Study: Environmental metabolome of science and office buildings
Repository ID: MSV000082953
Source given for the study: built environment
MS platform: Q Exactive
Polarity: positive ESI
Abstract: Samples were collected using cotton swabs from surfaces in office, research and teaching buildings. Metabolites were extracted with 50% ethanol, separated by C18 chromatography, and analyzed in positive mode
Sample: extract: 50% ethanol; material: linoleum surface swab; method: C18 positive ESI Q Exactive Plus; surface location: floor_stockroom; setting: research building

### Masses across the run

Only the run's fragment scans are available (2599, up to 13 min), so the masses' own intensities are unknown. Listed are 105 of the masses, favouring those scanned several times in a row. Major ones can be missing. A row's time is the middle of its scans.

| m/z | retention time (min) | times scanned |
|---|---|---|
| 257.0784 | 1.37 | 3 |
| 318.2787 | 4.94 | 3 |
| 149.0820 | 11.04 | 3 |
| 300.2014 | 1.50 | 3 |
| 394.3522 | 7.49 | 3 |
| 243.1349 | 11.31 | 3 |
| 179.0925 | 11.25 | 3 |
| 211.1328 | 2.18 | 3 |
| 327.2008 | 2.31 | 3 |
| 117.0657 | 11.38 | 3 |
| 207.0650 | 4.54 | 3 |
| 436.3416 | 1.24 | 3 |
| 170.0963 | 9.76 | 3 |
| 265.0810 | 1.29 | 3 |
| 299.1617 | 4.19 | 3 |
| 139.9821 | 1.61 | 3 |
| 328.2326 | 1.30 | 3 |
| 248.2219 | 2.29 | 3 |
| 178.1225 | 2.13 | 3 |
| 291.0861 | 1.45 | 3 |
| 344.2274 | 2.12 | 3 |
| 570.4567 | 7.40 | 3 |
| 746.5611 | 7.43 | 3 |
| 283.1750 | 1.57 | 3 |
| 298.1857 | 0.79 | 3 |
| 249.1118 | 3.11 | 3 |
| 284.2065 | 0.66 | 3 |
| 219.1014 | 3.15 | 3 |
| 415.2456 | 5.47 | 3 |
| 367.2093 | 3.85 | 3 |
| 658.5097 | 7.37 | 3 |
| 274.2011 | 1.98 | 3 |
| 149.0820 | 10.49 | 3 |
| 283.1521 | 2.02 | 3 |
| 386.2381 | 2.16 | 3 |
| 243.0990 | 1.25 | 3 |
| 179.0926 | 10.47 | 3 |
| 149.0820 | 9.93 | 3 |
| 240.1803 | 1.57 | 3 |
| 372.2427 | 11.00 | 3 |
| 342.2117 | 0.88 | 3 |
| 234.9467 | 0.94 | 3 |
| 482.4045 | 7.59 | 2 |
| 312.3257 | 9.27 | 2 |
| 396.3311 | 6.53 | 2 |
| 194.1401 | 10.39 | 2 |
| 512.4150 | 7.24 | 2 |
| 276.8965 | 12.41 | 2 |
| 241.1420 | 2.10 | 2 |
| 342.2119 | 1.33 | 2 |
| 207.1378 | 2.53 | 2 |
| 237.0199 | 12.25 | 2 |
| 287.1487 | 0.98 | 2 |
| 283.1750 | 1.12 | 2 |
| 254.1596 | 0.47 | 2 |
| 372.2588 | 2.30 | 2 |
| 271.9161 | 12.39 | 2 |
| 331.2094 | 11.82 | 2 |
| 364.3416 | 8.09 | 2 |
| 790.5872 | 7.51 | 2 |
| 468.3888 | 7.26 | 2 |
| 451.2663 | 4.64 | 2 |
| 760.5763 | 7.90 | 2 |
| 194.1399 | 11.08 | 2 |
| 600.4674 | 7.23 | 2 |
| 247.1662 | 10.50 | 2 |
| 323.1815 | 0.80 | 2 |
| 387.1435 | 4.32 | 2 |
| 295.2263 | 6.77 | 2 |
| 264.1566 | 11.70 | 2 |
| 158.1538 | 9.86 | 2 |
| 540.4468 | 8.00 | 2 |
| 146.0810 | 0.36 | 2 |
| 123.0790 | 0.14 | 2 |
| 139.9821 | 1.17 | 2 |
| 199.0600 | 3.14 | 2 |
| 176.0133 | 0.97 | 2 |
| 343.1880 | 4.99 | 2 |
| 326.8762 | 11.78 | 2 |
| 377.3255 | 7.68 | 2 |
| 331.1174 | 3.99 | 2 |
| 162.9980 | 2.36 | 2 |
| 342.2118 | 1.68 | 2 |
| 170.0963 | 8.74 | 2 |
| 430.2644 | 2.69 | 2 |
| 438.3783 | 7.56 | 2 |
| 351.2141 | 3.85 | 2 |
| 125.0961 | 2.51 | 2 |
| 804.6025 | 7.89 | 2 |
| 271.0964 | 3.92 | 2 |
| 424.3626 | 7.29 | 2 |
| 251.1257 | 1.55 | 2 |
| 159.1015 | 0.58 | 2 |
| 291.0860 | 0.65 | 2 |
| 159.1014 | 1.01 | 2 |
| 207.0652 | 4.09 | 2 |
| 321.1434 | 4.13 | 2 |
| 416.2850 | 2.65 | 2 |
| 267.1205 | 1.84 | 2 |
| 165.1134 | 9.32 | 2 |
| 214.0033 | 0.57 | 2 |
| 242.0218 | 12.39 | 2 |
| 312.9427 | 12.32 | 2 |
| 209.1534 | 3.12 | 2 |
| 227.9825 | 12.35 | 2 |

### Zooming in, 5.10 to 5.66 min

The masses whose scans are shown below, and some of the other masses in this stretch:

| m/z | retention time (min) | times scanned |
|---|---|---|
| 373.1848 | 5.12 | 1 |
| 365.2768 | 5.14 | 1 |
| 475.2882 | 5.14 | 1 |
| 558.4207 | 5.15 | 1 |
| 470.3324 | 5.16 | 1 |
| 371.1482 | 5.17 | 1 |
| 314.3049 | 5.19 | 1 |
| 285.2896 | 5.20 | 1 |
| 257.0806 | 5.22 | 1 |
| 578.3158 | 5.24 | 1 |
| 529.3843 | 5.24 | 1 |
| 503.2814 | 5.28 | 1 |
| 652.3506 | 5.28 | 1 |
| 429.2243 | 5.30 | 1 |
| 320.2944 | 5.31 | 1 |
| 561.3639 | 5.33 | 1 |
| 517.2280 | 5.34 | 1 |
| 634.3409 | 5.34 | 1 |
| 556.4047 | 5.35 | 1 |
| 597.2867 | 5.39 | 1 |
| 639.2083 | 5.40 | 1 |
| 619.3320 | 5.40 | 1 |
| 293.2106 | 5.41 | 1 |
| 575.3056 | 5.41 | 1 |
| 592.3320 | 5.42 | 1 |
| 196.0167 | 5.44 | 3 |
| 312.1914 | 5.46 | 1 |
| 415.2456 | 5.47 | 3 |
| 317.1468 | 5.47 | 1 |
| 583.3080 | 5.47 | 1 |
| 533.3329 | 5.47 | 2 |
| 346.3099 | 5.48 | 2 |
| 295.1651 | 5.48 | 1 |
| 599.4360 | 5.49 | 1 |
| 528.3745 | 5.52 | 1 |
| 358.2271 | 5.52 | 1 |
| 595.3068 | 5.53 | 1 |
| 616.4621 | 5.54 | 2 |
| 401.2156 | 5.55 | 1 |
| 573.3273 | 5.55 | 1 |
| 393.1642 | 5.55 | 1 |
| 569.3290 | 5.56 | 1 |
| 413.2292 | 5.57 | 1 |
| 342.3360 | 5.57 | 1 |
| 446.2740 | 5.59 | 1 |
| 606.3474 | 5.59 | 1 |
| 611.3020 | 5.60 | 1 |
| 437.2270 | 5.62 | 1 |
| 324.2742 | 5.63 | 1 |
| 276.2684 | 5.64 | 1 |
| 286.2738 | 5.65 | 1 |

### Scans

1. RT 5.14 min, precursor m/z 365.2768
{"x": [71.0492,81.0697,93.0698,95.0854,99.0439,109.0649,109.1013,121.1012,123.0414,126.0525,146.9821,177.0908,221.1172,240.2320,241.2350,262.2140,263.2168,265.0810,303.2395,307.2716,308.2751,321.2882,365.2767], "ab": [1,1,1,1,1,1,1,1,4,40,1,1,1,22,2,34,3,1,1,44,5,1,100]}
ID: [M+Na]+ of C19H38N2O3; probably Lauramidopropyl betaine, CCCCCCCCCCCC(=O)NCCC[N+](C)(C)CC(=O)[O-] or a near isomer.
Peak formulas, by exact mass:
  m/z 123.0414 C5H8NaO2+
  m/z 126.0525 C4H9NNaO2+
  m/z 240.2320 C15H30NO+
  m/z 262.2140 C15H29NNaO+
  m/z 307.2716 C17H36N2NaO+
  m/z 365.2767 C19H38N2NaO3+ (precursor)

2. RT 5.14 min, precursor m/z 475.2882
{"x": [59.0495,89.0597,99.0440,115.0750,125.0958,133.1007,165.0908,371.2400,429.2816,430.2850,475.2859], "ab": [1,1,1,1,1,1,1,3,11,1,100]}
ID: Best ion formula, uncertain: C22H44NaO9+. Another ion of the same compound would help confirm this.
Peak formulas, by exact mass:
  m/z 59.0495 C3H7O+
  m/z 89.0597 C4H9O2+
  m/z 99.0440 C5H7O2+
  m/z 115.0750 C6H11O2+
  m/z 125.0958 C8H13O+
  m/z 133.1007 C10H13+
  m/z 165.0908 C10H13O2+
  m/z 371.2400 C18H36NaO6+
  m/z 429.2816 C21H42NaO7+
  m/z 475.2859 C22H44NaO9+ (precursor)

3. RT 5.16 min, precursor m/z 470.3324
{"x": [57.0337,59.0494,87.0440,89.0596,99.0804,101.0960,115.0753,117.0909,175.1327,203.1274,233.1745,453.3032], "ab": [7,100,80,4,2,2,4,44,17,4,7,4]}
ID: Best ion formula, uncertain: C22H48NO9+.
Peak formulas, by exact mass:
  m/z 57.0337 C3H5O+
  m/z 59.0494 C3H7O+
  m/z 87.0440 C4H7O2+
  m/z 117.0909 C6H13O2+
  m/z 175.1327 C9H19O3+
  m/z 203.1274 C10H19O4+
  m/z 233.1745 C12H25O4+

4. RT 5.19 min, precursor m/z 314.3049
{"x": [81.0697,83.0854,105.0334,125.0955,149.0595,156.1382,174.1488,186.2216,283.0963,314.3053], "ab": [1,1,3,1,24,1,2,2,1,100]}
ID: Ion C19H40NO2+, likely [M]+ of C19H40NO2; structure open.

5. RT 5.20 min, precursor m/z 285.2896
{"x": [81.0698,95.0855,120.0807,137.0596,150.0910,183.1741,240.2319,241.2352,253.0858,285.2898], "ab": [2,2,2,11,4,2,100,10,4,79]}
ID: [M+H]+ of C17H36N2O; probably N-[3-(Dimethylamino)propyl]dodecanamide, CCCCCCCCCCCC(=O)NCCCN(C)C or a near isomer.
Peak formulas, by exact mass:
  m/z 240.2319 C15H30NO+
  m/z 285.2898 C17H37N2O+ (precursor)

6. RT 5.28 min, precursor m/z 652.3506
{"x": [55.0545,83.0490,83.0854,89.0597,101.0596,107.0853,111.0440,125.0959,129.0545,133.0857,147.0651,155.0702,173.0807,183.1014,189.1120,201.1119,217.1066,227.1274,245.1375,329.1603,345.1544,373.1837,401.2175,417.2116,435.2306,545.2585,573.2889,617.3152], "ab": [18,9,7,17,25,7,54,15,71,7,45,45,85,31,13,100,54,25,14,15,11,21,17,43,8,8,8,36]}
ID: Ion C30H54NO14+, likely [M+NH4]+ of C30H50O14; structure open.
Peak formulas, by exact mass:
  m/z 55.0545 C4H7+
  m/z 83.0490 C5H7O+
  m/z 83.0854 C6H11+
  m/z 89.0597 C4H9O2+
  m/z 101.0596 C5H9O2+
  m/z 107.0853 C8H11+
  m/z 111.0440 C6H7O2+
  m/z 125.0959 C8H13O+
  m/z 129.0545 C6H9O3+
  m/z 133.0857 C6H13O3+
  m/z 147.0651 C6H11O4+
  m/z 155.0702 C8H11O3+
  m/z 173.0807 C8H13O4+
  m/z 183.1014 C10H15O3+
  m/z 189.1120 C9H17O4+
  m/z 201.1119 C10H17O4+
  m/z 217.1066 C10H17O5+
  m/z 227.1274 C12H19O4+
  m/z 245.1375 C12H21O5+
  m/z 329.1603 C16H25O7+
  m/z 345.1544 C16H25O8+
  m/z 401.2175 C20H33O8+
  m/z 417.2116 C20H33O9+
  m/z 573.2889 C28H45O12+
  m/z 617.3152 C30H49O13+

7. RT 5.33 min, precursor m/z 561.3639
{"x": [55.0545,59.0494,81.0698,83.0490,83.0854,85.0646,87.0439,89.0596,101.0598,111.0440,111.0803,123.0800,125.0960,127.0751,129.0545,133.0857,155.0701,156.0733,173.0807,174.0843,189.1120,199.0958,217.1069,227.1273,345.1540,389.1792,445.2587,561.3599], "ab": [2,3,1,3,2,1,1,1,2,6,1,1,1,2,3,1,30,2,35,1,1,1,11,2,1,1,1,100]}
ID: Formula candidates: C29H53O10+, score 0.51; C30H49N4O6+, score 0.22. If right, neutral C29H52O10, [M+H]+. If C29H53O10+: fragment formulas: 345.1540 C16H25O8+, 227.1273 C12H19O4+, 217.1069 C10H17O5+, 173.0807 C8H13O4+, 155.0701 C8H11O3+, 129.0545 C6H9O3+, 127.0751 C7H11O2+, 111.0440 C6H7O2+, 101.0598 C5H9O2+, 89.0596 C4H9O2+, 83.0854 C6H11+, 83.0490 C5H7O+, 59.0494 C3H7O+, 55.0545 C4H7+. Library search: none.

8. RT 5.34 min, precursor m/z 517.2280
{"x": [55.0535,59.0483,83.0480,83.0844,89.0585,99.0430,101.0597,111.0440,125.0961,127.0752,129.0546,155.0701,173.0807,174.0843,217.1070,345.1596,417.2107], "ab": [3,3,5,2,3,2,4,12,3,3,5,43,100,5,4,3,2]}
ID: Best ion formula, uncertain: C24H37O12+.
Peak formulas, by exact mass:
  m/z 111.0440 C6H7O2+
  m/z 129.0546 C6H9O3+
  m/z 155.0701 C8H11O3+
  m/z 173.0807 C8H13O4+
  m/z 217.1070 C10H17O5+

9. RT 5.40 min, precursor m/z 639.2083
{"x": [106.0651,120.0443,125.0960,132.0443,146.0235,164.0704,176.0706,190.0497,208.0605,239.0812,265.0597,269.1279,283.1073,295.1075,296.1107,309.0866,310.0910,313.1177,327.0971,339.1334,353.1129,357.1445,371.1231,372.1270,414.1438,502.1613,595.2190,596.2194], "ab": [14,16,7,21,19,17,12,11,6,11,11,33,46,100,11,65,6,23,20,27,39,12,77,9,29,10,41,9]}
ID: Losses from the precursor: CO2 to 595.2190. By mass alone: 125.0960 C8H13O+, 106.0651 C7H8N+. Formula candidates: C34H31N4O9+, score 0.15. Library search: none.

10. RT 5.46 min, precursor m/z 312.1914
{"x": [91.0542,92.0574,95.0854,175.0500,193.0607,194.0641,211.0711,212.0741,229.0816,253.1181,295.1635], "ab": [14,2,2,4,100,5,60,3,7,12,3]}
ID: Best ion formula, uncertain: C15H26N3O4+. Some main peaks are unassigned, so the spectrum may be mixed.

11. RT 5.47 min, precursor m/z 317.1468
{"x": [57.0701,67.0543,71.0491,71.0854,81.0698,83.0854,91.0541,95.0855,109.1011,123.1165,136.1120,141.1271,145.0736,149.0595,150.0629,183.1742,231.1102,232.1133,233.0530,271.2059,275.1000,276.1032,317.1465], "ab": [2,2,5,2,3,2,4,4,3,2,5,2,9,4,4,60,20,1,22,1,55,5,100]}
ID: Best ion formula, uncertain: C15H22N2NaO4+.
Candidates for C15H22N2O4 [M+Na]+, with the chance of each:
  troxipide, COc1cc(C(=O)NC2CCCNC2)cc(OC)c1OC: 0.18
  none of these: 0.82
Peak formulas, by exact mass:
  m/z 71.0491 C4H7O+
  m/z 81.0698 C6H9+
  m/z 91.0541 C7H7+
  m/z 95.0855 C7H11+
  m/z 109.1011 C8H13+
  m/z 136.1120 C9H14N+
  m/z 145.0736 C7H10N2Na+
  m/z 149.0595 C9H9O2+
  m/z 231.1102 C11H16N2NaO2+
  m/z 233.0530 C9H10N2NaO4+
  m/z 275.1000 C12H16N2NaO4+
  m/z 317.1465 C15H22N2NaO4+ (precursor)

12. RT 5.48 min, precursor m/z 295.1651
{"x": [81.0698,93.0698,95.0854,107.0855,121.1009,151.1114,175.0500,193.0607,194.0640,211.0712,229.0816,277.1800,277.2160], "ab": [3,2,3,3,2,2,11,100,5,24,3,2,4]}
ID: Best ion formula, uncertain: C15H23N2O4+.
Candidates for C15H22N2O4 [M+H]+, with the chance of each:
  Cc1ccc(NC(=O)OC(C)C)cc1NC(=O)OC(C)C: 0.19
  none of these: 0.81
Peak formulas, by exact mass:
  m/z 193.0607 C9H9N2O3+
  m/z 211.0712 C9H11N2O4+

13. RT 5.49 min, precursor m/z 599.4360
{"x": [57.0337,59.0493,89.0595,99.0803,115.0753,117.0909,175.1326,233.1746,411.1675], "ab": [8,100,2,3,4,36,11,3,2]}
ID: Putatively PPG (10) (C30H62O11, [M+H]+): CC(O)COC(C)COC(C)COC(C)COC(C)COC(C)COC(C)COC(C)COC(C)COC(C)CO.
Peak formulas, by exact mass:
  m/z 57.0337 C3H5O+
  m/z 59.0493 C3H7O+
  m/z 99.0803 C6H11O+
  m/z 115.0753 C6H11O2+
  m/z 117.0909 C6H13O2+
  m/z 175.1326 C9H19O3+
  m/z 233.1746 C12H25O4+

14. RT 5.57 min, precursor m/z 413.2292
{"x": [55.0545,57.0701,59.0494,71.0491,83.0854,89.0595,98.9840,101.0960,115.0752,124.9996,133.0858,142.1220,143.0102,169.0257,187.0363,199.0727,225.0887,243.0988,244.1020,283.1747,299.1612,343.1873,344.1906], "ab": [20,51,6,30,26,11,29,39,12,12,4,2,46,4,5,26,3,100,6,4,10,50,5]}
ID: Ion C18H38O8P+, likely [M+H]+ of C18H37O8P; structure open.
Candidates for C18H37O8P [M+H]+, with the chance of each:
  bis(2-butoxyethyl) 2-(4-oxobutoxy)ethyl phosphate, CCCCOCCOP(=O)(OCCOCCCC)OCCOCCCC=O: 0.07
  CCCCOCCOP(=O)(OCCOCCCC)OCCOCCC(C)=O (in silico): 0.07
  none of these: 0.86
Peak formulas, by exact mass:
  m/z 55.0545 C4H7+
  m/z 57.0701 C4H9+
  m/z 59.0494 C3H7O+
  m/z 71.0491 C4H7O+
  m/z 83.0854 C6H11+
  m/z 89.0595 C4H9O2+
  m/z 98.9840 H4O4P+
  m/z 101.0960 C6H13O+
  m/z 115.0752 C6H11O2+
  m/z 124.9996 C2H6O4P+
  m/z 133.0858 C6H13O3+
  m/z 143.0102 C2H8O5P+
  m/z 169.0257 C4H10O5P+
  m/z 187.0363 C4H12O6P+
  m/z 199.0727 C6H16O5P+
  m/z 243.0988 C8H20O6P+
  m/z 299.1612 C12H28O6P+
  m/z 343.1873 C14H32O7P+

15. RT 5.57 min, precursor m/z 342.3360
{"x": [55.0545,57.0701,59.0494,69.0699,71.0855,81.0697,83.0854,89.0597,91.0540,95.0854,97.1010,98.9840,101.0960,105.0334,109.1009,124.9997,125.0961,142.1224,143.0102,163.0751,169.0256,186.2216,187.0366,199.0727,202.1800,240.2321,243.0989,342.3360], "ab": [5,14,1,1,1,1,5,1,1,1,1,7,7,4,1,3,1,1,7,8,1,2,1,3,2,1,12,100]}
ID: Best ion formula, uncertain: C21H44NO2+. Another ion of the same compound would help confirm this.

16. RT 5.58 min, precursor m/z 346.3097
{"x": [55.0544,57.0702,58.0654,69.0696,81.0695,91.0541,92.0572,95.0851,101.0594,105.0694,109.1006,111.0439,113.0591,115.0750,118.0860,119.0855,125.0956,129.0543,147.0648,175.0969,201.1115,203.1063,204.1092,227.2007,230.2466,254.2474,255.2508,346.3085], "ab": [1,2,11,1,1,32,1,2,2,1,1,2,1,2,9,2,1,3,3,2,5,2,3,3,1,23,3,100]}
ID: [M]+ of C23H40NO; a weak lead is CC(=O)CCCCCCCCCCCC[N+](C)(C)Cc1ccccc1 or something close to it. A better scan would help confirm this.
Peak formulas, by exact mass:
  m/z 55.0544 C4H7+
  m/z 57.0702 C4H9+
  m/z 58.0654 C3H8N+
  m/z 69.0696 C5H9+
  m/z 91.0541 C7H7+
  m/z 95.0851 C7H11+
  m/z 119.0855 C9H11+
  m/z 230.2466 C14H32NO+
  m/z 254.2474 C16H32NO+
  m/z 346.3085 C23H40NO+ (precursor)

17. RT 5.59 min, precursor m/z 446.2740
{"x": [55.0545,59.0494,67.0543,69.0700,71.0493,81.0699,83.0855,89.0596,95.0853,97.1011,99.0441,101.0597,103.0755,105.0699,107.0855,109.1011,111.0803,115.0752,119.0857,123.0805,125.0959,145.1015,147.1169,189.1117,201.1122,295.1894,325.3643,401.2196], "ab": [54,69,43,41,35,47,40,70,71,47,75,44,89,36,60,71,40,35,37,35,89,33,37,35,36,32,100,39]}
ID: Ion C22H40NO8+, likely [M+NH4]+ of C22H36O8; structure open.
Peak formulas, by exact mass:
  m/z 55.0545 C4H7+
  m/z 59.0494 C3H7O+
  m/z 67.0543 C5H7+
  m/z 69.0700 C5H9+
  m/z 71.0493 C4H7O+
  m/z 81.0699 C6H9+
  m/z 83.0855 C6H11+
  m/z 89.0596 C4H9O2+
  m/z 95.0853 C7H11+
  m/z 97.1011 C7H13+
  m/z 99.0441 C5H7O2+
  m/z 101.0597 C5H9O2+
  m/z 103.0755 C5H11O2+
  m/z 105.0699 C8H9+
  m/z 107.0855 C8H11+
  m/z 109.1011 C8H13+
  m/z 111.0803 C7H11O+
  m/z 115.0752 C6H11O2+
  m/z 119.0857 C9H11+
  m/z 123.0805 C8H11O+
  m/z 125.0959 C8H13O+
  m/z 145.1015 C11H13+
  m/z 147.1169 C11H15+
  m/z 189.1117 C9H17O4+
  m/z 201.1122 C10H17O4+
  m/z 295.1894 C17H27O4+

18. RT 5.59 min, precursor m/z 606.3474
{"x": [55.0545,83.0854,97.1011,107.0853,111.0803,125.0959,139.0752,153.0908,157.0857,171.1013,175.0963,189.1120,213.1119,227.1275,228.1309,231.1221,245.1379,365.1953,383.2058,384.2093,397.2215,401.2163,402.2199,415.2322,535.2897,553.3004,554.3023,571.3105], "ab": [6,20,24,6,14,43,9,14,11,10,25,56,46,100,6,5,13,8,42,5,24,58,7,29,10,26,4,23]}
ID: Best ion formula, uncertain: C29H52NO12+.
Peak formulas, by exact mass:
  m/z 55.0545 C4H7+
  m/z 83.0854 C6H11+
  m/z 97.1011 C7H13+
  m/z 107.0853 C8H11+
  m/z 111.0803 C7H11O+
  m/z 125.0959 C8H13O+
  m/z 139.0752 C8H11O2+
  m/z 153.0908 C9H13O2+
  m/z 157.0857 C8H13O3+
  m/z 171.1013 C9H15O3+
  m/z 175.0963 C8H15O4+
  m/z 189.1120 C9H17O4+
  m/z 213.1119 C11H17O4+
  m/z 227.1275 C12H19O4+
  m/z 231.1221 C11H19O5+
  m/z 245.1379 C12H21O5+
  m/z 383.2058 C20H31O7+
  m/z 397.2215 C21H33O7+
  m/z 401.2163 C20H33O8+
  m/z 415.2322 C21H35O8+
  m/z 535.2897 C29H43O9+
  m/z 553.3004 C29H45O10+
  m/z 571.3105 C29H47O11+

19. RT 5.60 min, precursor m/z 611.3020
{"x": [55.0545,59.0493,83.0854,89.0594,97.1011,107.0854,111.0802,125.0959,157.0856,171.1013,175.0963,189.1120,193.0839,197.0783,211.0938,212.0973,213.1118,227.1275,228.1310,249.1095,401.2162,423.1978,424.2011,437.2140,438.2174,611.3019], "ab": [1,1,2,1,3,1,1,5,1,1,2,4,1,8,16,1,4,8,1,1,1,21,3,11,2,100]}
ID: Best ion formula, uncertain: C29H48NaO12+.
Peak formulas, by exact mass:
  m/z 83.0854 C6H11+
  m/z 97.1011 C7H13+
  m/z 107.0854 C8H11+
  m/z 111.0802 C7H11O+
  m/z 125.0959 C8H13O+
  m/z 157.0856 C8H13O3+
  m/z 175.0963 C8H15O4+
  m/z 189.1120 C9H17O4+
  m/z 197.0783 C8H14NaO4+
  m/z 211.0938 C9H16NaO4+
  m/z 213.1118 C11H17O4+
  m/z 227.1275 C12H19O4+
  m/z 249.1095 C12H18NaO4+
  m/z 401.2162 C20H33O8+
  m/z 423.1978 C20H32NaO8+
  m/z 437.2140 C21H34NaO8+
  m/z 611.3019 C29H48NaO12+ (precursor)

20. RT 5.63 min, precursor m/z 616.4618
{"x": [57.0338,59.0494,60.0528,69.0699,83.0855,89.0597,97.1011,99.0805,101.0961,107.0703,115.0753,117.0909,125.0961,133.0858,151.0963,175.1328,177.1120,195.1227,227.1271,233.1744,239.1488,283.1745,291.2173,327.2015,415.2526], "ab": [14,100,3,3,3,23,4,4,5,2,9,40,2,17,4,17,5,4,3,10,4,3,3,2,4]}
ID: Appears at about the same time as scan 13, and together they fit one molecule, C30H62O11, as [M+H]+ there and [M+NH4]+ here. [M+NH4]+ of C30H62O11, probably PPG (10), CC(O)COC(C)COC(C)COC(C)COC(C)COC(C)COC(C)COC(C)COC(C)COC(C)CO.
Candidates for C30H62O11 [M+NH4]+, with the chance of each:
  PPG (10), CC(O)COC(C)COC(C)COC(C)COC(C)COC(C)COC(C)COC(C)COC(C)COC(C)CO: 0.77
  CC(O)COC(C)COC(C)COC(C)COC(C)COCC(C)OCC(C)OCC(C)OCC(C)OCC(C)O: 0.06
  none of these: 0.17
Peak formulas, by exact mass:
  m/z 57.0338 C3H5O+
  m/z 59.0494 C3H7O+
  m/z 89.0597 C4H9O2+ from *COC(C)CO
  m/z 97.1011 C7H13+
  m/z 99.0805 C6H11O+
  m/z 101.0961 C6H13O+
  m/z 115.0753 C6H11O2+
  m/z 117.0909 C6H13O2+
  m/z 133.0858 C6H13O3+
  m/z 175.1328 C9H19O3+
  m/z 177.1120 C8H17O4+
  m/z 233.1744 C12H25O4+
  m/z 415.2526 C18H39O10+

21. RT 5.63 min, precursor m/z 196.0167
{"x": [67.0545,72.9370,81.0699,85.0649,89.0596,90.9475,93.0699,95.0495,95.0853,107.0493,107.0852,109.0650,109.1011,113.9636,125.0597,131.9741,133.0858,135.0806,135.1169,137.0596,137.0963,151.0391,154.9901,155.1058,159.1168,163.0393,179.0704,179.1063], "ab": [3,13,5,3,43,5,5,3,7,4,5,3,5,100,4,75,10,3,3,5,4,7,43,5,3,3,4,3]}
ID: Probably not a sample metabolite as such: iron adduct ion, FeC6H10N3O+.

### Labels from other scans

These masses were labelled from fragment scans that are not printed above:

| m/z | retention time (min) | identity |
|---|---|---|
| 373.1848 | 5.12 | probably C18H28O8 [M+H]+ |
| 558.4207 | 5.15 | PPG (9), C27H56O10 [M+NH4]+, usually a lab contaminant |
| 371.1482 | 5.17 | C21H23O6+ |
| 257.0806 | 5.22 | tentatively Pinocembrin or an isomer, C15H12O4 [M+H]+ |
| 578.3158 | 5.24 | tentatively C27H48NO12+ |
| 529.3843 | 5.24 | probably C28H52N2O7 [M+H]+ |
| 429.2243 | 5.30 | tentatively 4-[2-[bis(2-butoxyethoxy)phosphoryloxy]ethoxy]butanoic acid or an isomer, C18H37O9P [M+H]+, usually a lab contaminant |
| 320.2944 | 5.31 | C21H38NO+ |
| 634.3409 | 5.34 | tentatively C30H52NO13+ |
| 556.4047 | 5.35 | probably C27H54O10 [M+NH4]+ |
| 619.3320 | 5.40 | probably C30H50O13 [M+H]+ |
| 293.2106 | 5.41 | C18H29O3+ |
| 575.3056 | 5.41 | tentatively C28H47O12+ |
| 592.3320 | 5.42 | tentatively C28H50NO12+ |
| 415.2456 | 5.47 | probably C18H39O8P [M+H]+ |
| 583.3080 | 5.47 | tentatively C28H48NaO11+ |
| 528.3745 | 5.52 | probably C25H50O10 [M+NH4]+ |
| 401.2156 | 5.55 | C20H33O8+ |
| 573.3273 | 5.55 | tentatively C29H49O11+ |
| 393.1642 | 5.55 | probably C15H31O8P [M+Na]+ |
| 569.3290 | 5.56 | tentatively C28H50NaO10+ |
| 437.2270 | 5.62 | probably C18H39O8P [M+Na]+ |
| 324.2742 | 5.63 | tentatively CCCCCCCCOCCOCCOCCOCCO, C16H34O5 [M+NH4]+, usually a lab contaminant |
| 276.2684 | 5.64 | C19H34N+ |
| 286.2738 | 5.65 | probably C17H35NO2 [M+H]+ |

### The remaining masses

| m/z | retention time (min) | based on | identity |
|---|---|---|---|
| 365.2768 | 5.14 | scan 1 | likely Lauramidopropyl betaine or an isomer, C19H38N2O3 [M+Na]+, usually a lab contaminant |
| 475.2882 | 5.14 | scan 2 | tentatively C22H44NaO9+ |
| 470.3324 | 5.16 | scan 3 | tentatively C22H48NO9+ |
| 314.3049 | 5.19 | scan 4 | probably C19H40NO2 [M]+ |
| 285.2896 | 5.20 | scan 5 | likely N-[3-(Dimethylamino)propyl]dodecanamide or an isomer, C17H36N2O [M+H]+, usually a lab contaminant |
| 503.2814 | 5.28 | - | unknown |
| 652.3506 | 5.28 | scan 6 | probably C30H50O14 [M+NH4]+ |
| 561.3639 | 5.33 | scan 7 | unknown |
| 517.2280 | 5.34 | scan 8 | tentatively C24H37O12+ |
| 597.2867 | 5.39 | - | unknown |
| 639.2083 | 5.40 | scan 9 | unknown |
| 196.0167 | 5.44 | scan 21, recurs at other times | probably an iron adduct ion (perhaps background, or a peak's tail) |
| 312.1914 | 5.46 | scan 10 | tentatively C15H26N3O4+ (the spectrum may be mixed) |
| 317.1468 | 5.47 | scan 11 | tentatively C15H22N2NaO4+ |
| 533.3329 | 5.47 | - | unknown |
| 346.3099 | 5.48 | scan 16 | tentatively CC(=O)CCCCCCCCCCCC[N+](C)(C)Cc1ccccc1 or an isomer, C23H40NO [M]+, usually a lab contaminant |
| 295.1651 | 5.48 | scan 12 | tentatively C15H23N2O4+ |
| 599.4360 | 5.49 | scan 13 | putatively PPG (10), C30H62O11 [M+H]+, usually a lab contaminant |
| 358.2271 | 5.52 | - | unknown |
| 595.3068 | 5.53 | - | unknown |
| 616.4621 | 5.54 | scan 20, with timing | probably [M+NH4]+ of the molecule that gives 599.4360 (putatively PPG (10)), usually a lab contaminant |
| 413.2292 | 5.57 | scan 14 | probably C18H37O8P [M+H]+ |
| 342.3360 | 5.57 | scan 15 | tentatively C21H44NO2+ |
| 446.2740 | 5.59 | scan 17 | probably C22H36O8 [M+NH4]+ |
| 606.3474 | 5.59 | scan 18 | tentatively C29H52NO12+ |
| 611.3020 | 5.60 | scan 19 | tentatively C29H48NaO12+ |

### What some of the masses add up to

- At 5.49 min, 2 masses probably come from one molecule, putatively PPG (10) (C30H62O11), usually a lab contaminant: 599.4360 [M+H]+ and 616.4621 [M+NH4]+.